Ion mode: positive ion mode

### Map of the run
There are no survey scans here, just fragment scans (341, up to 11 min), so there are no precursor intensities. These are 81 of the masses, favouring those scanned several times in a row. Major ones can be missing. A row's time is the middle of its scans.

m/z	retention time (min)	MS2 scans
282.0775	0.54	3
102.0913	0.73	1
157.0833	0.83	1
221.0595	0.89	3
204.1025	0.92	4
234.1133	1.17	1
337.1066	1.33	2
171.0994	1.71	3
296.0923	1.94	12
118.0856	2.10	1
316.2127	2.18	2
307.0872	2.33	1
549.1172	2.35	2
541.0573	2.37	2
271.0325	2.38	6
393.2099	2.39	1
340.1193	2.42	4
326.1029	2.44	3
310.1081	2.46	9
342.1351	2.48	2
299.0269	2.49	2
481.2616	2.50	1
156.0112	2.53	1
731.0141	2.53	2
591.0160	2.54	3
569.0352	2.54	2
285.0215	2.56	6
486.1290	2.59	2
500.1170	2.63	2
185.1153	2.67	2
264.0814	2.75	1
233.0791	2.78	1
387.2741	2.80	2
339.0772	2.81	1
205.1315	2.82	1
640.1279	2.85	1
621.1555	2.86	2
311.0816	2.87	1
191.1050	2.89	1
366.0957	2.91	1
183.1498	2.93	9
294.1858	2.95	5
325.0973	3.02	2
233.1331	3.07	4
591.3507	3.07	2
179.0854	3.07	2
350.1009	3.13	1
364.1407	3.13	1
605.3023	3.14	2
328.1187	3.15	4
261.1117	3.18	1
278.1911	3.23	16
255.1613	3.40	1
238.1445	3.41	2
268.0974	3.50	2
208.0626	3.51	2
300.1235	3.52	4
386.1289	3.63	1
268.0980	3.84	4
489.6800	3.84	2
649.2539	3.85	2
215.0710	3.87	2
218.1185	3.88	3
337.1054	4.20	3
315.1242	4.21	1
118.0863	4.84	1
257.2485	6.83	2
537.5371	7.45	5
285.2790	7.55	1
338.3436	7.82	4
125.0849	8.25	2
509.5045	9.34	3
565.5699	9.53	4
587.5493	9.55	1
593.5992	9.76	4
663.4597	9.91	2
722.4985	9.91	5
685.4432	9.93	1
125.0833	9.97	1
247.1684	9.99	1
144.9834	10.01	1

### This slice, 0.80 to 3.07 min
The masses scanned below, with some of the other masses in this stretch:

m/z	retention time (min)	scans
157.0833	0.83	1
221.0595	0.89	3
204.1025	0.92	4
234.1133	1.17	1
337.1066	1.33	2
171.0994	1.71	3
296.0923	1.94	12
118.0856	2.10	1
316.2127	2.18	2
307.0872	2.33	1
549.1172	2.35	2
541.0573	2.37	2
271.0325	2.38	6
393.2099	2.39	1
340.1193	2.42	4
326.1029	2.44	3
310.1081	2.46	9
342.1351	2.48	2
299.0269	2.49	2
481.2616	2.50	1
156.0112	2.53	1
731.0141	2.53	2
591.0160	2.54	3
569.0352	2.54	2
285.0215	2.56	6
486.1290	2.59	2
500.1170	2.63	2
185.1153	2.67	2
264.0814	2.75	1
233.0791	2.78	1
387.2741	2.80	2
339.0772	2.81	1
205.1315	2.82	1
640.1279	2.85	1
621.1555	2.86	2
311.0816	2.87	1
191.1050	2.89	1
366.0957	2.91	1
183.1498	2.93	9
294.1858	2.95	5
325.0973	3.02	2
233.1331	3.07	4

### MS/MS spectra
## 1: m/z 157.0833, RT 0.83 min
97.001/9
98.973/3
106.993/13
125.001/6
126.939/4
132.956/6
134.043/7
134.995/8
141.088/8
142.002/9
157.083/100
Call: Best ion formula, uncertain: C6H14NaO3+. Another ion of the same compound would help confirm this.

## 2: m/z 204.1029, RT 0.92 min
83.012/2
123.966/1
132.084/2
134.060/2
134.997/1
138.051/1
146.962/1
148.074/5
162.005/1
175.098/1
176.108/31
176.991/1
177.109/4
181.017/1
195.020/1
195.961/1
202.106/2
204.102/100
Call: Best ion formula, uncertain: C12H14NO2+.

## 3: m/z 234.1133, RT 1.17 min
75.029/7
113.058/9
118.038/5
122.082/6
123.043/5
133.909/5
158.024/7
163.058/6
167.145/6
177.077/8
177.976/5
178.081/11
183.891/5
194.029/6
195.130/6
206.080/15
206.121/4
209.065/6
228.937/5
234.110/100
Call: Losses from the precursor: C2H4 to 206.080.

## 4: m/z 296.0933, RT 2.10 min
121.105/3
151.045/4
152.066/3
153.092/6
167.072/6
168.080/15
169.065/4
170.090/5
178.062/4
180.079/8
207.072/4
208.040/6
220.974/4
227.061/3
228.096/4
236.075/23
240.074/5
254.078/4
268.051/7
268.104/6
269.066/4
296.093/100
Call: Best ion formula, uncertain: C17H14NO4+. A better scan would help confirm this.

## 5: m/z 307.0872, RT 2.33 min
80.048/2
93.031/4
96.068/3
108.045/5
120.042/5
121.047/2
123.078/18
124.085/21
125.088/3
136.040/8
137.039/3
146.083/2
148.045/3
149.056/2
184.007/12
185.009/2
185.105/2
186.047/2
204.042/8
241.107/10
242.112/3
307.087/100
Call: Composition C13H15N4O3S+; not identified further. Estimated probability 1.00.
Peak assignments: 93.031 C4H3N3+•; 108.045 C6H6NO+; 120.042 C5H4N4+•; 123.078 C6H9N3+•; 136.040 C7H6NO2+; 184.007 C7H6NO3S+; 241.107 C13H13N4O+ loss of H2O2S; 307.087 precursor

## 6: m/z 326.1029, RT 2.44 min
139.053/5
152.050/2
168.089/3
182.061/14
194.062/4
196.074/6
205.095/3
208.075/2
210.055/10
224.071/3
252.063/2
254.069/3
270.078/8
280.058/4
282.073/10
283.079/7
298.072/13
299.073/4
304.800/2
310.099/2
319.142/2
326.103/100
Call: Composition C18H16NO5+; not identified further. A better scan would help confirm this.

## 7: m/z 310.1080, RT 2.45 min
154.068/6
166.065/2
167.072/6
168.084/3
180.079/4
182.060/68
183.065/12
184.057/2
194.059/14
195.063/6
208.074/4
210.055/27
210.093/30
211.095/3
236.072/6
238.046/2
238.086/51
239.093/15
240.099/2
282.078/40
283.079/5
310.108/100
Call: Best ion formula, uncertain: C18H16NO4+. Estimated probability 0.58.
Peak assignments: 182.060 C12H8NO+; 194.059 C13H8NO+; 210.055 C13H8NO2+; 236.072 C15H10NO2+ loss of C3H6O2; 238.086 C15H12NO2+ loss of C3H4O2; 239.093 C15H13NO2+•; 282.078 C16H12NO4+ loss of C2H4; 310.108 precursor

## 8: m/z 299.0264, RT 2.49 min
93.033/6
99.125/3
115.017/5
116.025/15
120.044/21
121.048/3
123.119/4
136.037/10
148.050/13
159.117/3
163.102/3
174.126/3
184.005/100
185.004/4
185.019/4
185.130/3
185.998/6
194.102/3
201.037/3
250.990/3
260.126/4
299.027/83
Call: Ion C10H11N4O3S2+, likely [M+H]+ of C10H10N4O3S2; structure open. Estimated probability 0.94.
Peak assignments: 93.033 C6H5O+; 120.044 C7H6NO+; 148.050 C7H6N3O+; 184.005 C7H6NO3S+; 185.998 C5H4N3O3S+; 299.027 precursor
Ranked candidates for C10H10N4O3S2 [M+H]+: Cc1nnc(NS(=O)(=O)c2ccc(NC=O)cc2)s1 (in silico), p=0.22; other, p=0.78

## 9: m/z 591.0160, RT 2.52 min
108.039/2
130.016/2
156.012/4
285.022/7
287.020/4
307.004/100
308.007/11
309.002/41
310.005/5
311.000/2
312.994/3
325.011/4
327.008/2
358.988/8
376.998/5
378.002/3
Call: Composition C20H18Cl2N8NaO4S2+; not identified further. Estimated probability 0.97. Class: Benzene and substituted derivatives.

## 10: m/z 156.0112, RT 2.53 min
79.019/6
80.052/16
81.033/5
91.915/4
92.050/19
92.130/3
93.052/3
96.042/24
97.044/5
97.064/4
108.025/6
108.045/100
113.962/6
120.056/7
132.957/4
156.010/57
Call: Likely Sulfanilic acid, Nc1ccc(S(=O)(=O)O)cc1 (C6H7NO3S, [M+H-H2O]+). A better scan would help confirm this. Estimated probability 0.80.
Peak assignments: 81.033 C5H5O+ loss of CHNOS; 92.050 C6H6N+ (*c1ccc(N)cc1); 108.045 C6H6NO+ loss of OS; 156.010 precursor
Ranked candidates for C6H7NO3S [M+H-H2O]+: Sulfanilic acid, Nc1ccc(S(=O)(=O)O)cc1, p=0.80; other, p=0.20

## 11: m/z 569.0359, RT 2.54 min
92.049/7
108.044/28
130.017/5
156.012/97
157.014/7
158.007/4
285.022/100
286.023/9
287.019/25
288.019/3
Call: Composition C20H19Cl2N8O4S2+; not identified further. Estimated probability 1.00. Class: Benzene and substituted derivatives.
Peak assignments: 92.049 C6H6N+; 108.044 C6H6NO+; 130.017 C4H5ClN3+; 156.012 C6H6NO2S+

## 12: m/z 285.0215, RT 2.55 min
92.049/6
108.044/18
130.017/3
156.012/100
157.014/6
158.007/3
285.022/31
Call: Neutral formula C10H9ClN4O2S ([M+H]+); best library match Sulfachloropyridazine, SMILES Nc1ccc(S(=O)(=O)Nc2ccc(Cl)nn2)cc1. The isomer Sulfaclozine (Nc1ccc(S(=O)(=O)Nc2cncc(Cl)n2)cc1) fits about as well.
Peak assignments: 92.049 C6H6N+; 108.044 C6H6NO+; 130.017 C4H5ClN3+; 156.012 C6H6NO2S+; 285.022 precursor

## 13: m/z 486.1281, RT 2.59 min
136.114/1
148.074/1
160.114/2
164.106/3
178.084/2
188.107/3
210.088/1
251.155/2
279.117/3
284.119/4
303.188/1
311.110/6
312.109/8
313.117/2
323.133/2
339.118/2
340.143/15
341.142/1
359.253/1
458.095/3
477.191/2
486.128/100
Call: Losses from the precursor: C2H4 to 458.095.

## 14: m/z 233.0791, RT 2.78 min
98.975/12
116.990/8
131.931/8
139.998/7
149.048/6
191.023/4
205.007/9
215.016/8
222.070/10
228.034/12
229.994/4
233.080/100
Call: Best ion formula, uncertain: C11H14NaO4+. Another ion of the same compound would help confirm this.

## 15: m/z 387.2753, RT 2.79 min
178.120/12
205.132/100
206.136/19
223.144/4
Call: Composition C20H36N4NaO2+; not identified further. Estimated probability 0.98.
Peak assignments: 178.120 C9H17NNaO+; 205.132 C10H18N2NaO+; 223.144 C12H19N2O2+

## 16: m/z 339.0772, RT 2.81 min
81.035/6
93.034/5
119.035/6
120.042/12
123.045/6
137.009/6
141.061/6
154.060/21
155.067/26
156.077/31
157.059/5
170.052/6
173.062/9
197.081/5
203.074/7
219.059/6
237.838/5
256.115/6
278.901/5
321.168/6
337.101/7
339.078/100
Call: Ion C13H15N4O5S+, likely [M+H]+ of C13H14N4O5S; structure open. Estimated probability 0.74.
Peak assignments: 93.034 C6H5O+; 119.035 C5H3N4+; 123.045 C7H7O2+; 137.009 C4HN4O2+; 154.060 C6H8N3O2+; 156.077 C6H10N3O2+; 219.059 C11H11N2OS+; 339.078 precursor
Ranked candidates for C13H14N4O5S [M+H]+: COc1cc(NS(=O)(=O)c2ccc(NC=O)cc2)nc(OC)n1, p=0.19; COc1cc(OC)nc(NS(=O)(=O)c2ccc(NC=O)cc2)n1 (in silico), p=0.11; 4-[(2,6-dimethoxypyrimidin-4-yl)sulfamoyl]benzamide, COc1cc(NS(=O)(=O)c2ccc(C(N)=O)cc2)nc(OC)n1, p=0.04; other, p=0.66

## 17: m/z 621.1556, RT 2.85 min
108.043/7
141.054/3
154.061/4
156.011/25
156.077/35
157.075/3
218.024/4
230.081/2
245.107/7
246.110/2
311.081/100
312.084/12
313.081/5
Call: Composition C24H29N8O8S2+; not identified further. Estimated probability 0.98.
Peak assignments: 156.011 C6H6NO2S+; 156.077 C6H10N3O2+

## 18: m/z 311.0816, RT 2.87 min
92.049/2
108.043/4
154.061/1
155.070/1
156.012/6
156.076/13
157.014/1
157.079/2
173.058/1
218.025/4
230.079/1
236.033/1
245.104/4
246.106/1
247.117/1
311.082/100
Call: Putatively Sulfadimethoxine (C12H14N4O4S, [M+H]+): COc1cc(NS(=O)(=O)c2ccc(N)cc2)nc(OC)n1 Alternative with the same formula: Sulfadoxine (COc1ncnc(NS(=O)(=O)c2ccc(N)cc2)c1OC).
Peak assignments: 92.049 C6H6N+; 108.043 C6H6NO+; 154.061 C6H8N3O2+; 155.070 C8H11O3+; 156.012 C6H6NO2S+; 156.076 C6H10N3O2+; 218.025 C9H6N4OS+•; 245.104 C12H13N4O2+ loss of H2O2S; 247.117 C12H15N4O2+ loss of O2S; 311.082 precursor

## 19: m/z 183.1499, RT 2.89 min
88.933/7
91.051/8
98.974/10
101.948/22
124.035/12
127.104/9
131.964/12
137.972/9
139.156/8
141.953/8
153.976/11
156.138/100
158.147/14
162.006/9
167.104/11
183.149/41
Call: Ion C10H19N2O+, likely [M+H]+ of C10H18N2O; structure open. A better scan would help confirm this. Estimated probability 0.91.
Peak assignments: 156.138 C9H18NO+ loss of HCN; 183.149 precursor

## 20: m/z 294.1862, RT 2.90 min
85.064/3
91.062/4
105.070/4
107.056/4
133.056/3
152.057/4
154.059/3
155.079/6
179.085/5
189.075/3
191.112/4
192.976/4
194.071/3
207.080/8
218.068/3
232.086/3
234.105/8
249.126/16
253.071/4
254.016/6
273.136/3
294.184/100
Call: Best ion formula, uncertain: C20H24NO+.

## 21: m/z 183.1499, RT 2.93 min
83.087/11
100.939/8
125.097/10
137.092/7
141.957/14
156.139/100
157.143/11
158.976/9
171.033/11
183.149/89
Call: Ion C10H19N2O+, likely [M+H]+ of C10H18N2O; structure open. A better scan would help confirm this. Estimated probability 0.91.
Peak assignments: 125.097 C8H13O+ loss of C2H6N2; 156.139 C9H18NO+ loss of HCN; 183.149 precursor

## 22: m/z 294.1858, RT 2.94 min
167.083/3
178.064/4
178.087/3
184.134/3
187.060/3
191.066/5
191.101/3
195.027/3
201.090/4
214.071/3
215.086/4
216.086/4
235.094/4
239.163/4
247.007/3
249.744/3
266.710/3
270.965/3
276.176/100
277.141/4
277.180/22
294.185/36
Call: Best ion formula, uncertain: C20H24NO+. Estimated probability 0.84.
Peak assignments: 276.176 C20H22N+ loss of H2O; 294.185 precursor
Ranked candidates for C20H23NO [M+H]+: Quifenadine, OC(c1ccccc1)(c1ccccc1)C1CN2CCC1CC2, p=0.10; E-10-Hydroxyamitriptyline, CN(C)CCC=C1c2ccccc2CC(O)c2ccccc21, p=0.06; other, p=0.84

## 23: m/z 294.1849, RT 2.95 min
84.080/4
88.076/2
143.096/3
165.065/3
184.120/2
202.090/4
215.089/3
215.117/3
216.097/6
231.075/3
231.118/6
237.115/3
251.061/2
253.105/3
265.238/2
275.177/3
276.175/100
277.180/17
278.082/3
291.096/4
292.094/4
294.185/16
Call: Ion C20H24NO+, likely [M+H]+ of C20H23NO; structure open. Estimated probability 0.84.
Peak assignments: 276.175 C20H22N+ loss of H2O; 294.185 precursor
Ranked candidates for C20H23NO [M+H]+: E-10-Hydroxyamitriptyline, CN(C)CCC=C1c2ccccc2CC(O)c2ccccc21, p=0.25; Quifenadine, OC(c1ccccc1)(c1ccccc1)C1CN2CCC1CC2, p=0.18; CN(C)CCCC1(O)c2ccccc2C=Cc2ccccc21, p=0.06; other, p=0.51

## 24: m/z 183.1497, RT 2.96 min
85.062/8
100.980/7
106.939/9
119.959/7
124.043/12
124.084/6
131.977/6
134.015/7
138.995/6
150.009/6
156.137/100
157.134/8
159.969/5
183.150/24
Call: Ion C10H19N2O+, likely [M+H]+ of C10H18N2O; structure open. A better scan would help confirm this. Estimated probability 0.92.
Peak assignments: 156.137 C9H18NO+ loss of HCN; 157.134 C8H17N2O+ loss of C2H2; 183.150 precursor

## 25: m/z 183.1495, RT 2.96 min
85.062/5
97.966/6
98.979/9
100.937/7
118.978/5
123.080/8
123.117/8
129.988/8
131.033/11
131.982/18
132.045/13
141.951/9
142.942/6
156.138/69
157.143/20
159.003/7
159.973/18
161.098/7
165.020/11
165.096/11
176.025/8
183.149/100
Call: Best ion formula, uncertain: C10H19N2O+.

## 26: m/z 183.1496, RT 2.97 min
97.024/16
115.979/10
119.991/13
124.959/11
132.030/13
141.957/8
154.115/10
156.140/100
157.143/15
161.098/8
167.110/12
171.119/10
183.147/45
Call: Composition C10H19N2O+; not identified further. A better scan would help confirm this. Some main peaks are unassigned, so the spectrum may be mixed.

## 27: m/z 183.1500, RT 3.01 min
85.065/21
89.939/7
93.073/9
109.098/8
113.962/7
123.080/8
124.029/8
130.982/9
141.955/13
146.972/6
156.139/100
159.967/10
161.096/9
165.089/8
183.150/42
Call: Ion C10H19N2O+, likely [M+H]+ of C10H18N2O; structure open. Estimated probability 0.90.
Peak assignments: 85.065 C5H9O+ loss of C5H10N2; 123.080 C8H11O+ loss of C2H8N2; 156.139 C9H18NO+ loss of HCN; 183.150 precursor
Ranked candidates for C10H18N2O [M+H]+: 2-methyl-2-(oxolan-2-ylmethylamino)butanenitrile, CCC(C)(C#N)NCC1CCCO1, p=0.04; 2-(oxolan-2-ylmethylamino)pentanenitrile, CCCC(C#N)NCC1CCCO1, p=0.03; CN(CC1CCCO1)C(C)(C)C#N, p=0.03; other, p=0.90

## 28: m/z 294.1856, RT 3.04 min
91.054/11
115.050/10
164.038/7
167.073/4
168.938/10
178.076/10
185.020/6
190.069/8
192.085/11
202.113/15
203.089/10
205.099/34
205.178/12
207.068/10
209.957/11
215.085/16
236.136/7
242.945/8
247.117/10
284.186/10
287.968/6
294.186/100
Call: Best ion formula, uncertain: C20H24NO+. A better scan would help confirm this.

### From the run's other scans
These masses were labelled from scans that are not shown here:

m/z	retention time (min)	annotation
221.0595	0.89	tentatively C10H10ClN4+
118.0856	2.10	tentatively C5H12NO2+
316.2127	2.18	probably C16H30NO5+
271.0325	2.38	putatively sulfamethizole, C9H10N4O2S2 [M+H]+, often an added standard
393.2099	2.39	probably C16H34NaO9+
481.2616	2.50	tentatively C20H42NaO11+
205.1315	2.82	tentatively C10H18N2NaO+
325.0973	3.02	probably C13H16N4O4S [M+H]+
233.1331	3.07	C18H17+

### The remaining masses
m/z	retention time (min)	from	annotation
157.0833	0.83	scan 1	tentatively C6H14NaO3+
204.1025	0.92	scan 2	tentatively C12H14NO2+
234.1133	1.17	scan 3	not assigned
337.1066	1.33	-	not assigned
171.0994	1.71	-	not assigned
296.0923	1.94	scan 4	tentatively C17H14NO4+
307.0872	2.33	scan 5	C13H15N4O3S+
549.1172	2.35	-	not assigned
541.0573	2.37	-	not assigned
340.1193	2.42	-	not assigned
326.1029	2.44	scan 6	probably C18H16NO5+
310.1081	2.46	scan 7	tentatively C18H16NO4+
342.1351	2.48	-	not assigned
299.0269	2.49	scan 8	probably C10H10N4O3S2 [M+H]+
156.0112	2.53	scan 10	likely Sulfanilic acid, C6H7NO3S [M+H-H2O]+, usually a lab contaminant
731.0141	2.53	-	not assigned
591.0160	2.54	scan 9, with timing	probably [2M+Na]+ of the molecule that gives 285.0215 (putatively Sulfachloropyridazine or an isomer), often an added standard
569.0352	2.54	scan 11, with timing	probably [2M+H]+ of the molecule that gives 285.0215 (putatively Sulfachloropyridazine or an isomer), often an added standard
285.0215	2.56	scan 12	putatively Sulfachloropyridazine or an isomer, C10H9ClN4O2S [M+H]+, often an added standard
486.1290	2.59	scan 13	not assigned
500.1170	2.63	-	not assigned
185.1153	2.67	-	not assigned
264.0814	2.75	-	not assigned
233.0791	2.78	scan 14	tentatively C11H14NaO4+
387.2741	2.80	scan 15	C20H36N4NaO2+
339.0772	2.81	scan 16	probably C13H14N4O5S [M+H]+
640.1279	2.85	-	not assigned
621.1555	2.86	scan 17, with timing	probably [2M+H]+ of the molecule that gives 311.0816 (putatively Sulfadimethoxine or an isomer), often an added standard
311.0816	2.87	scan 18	putatively Sulfadimethoxine or an isomer, C12H14N4O4S [M+H]+, often an added standard
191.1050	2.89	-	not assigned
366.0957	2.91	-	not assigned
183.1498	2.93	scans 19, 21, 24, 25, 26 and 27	probably C10H18N2O [M+H]+
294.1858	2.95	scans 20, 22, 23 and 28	probably C20H23NO [M+H]+

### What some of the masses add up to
- At 2.56 min, 3 masses probably come from one molecule, putatively Sulfachloropyridazine or an isomer (C10H9ClN4O2S), often an added standard: 285.0215 [M+H]+, 569.0352 [2M+H]+ and 591.0160 [2M+Na]+.
- At 2.87 min, 2 masses probably come from one molecule, putatively Sulfadimethoxine or an isomer (C12H14N4O4S), often an added standard: 311.0816 [M+H]+ and 621.1555 [2M+H]+.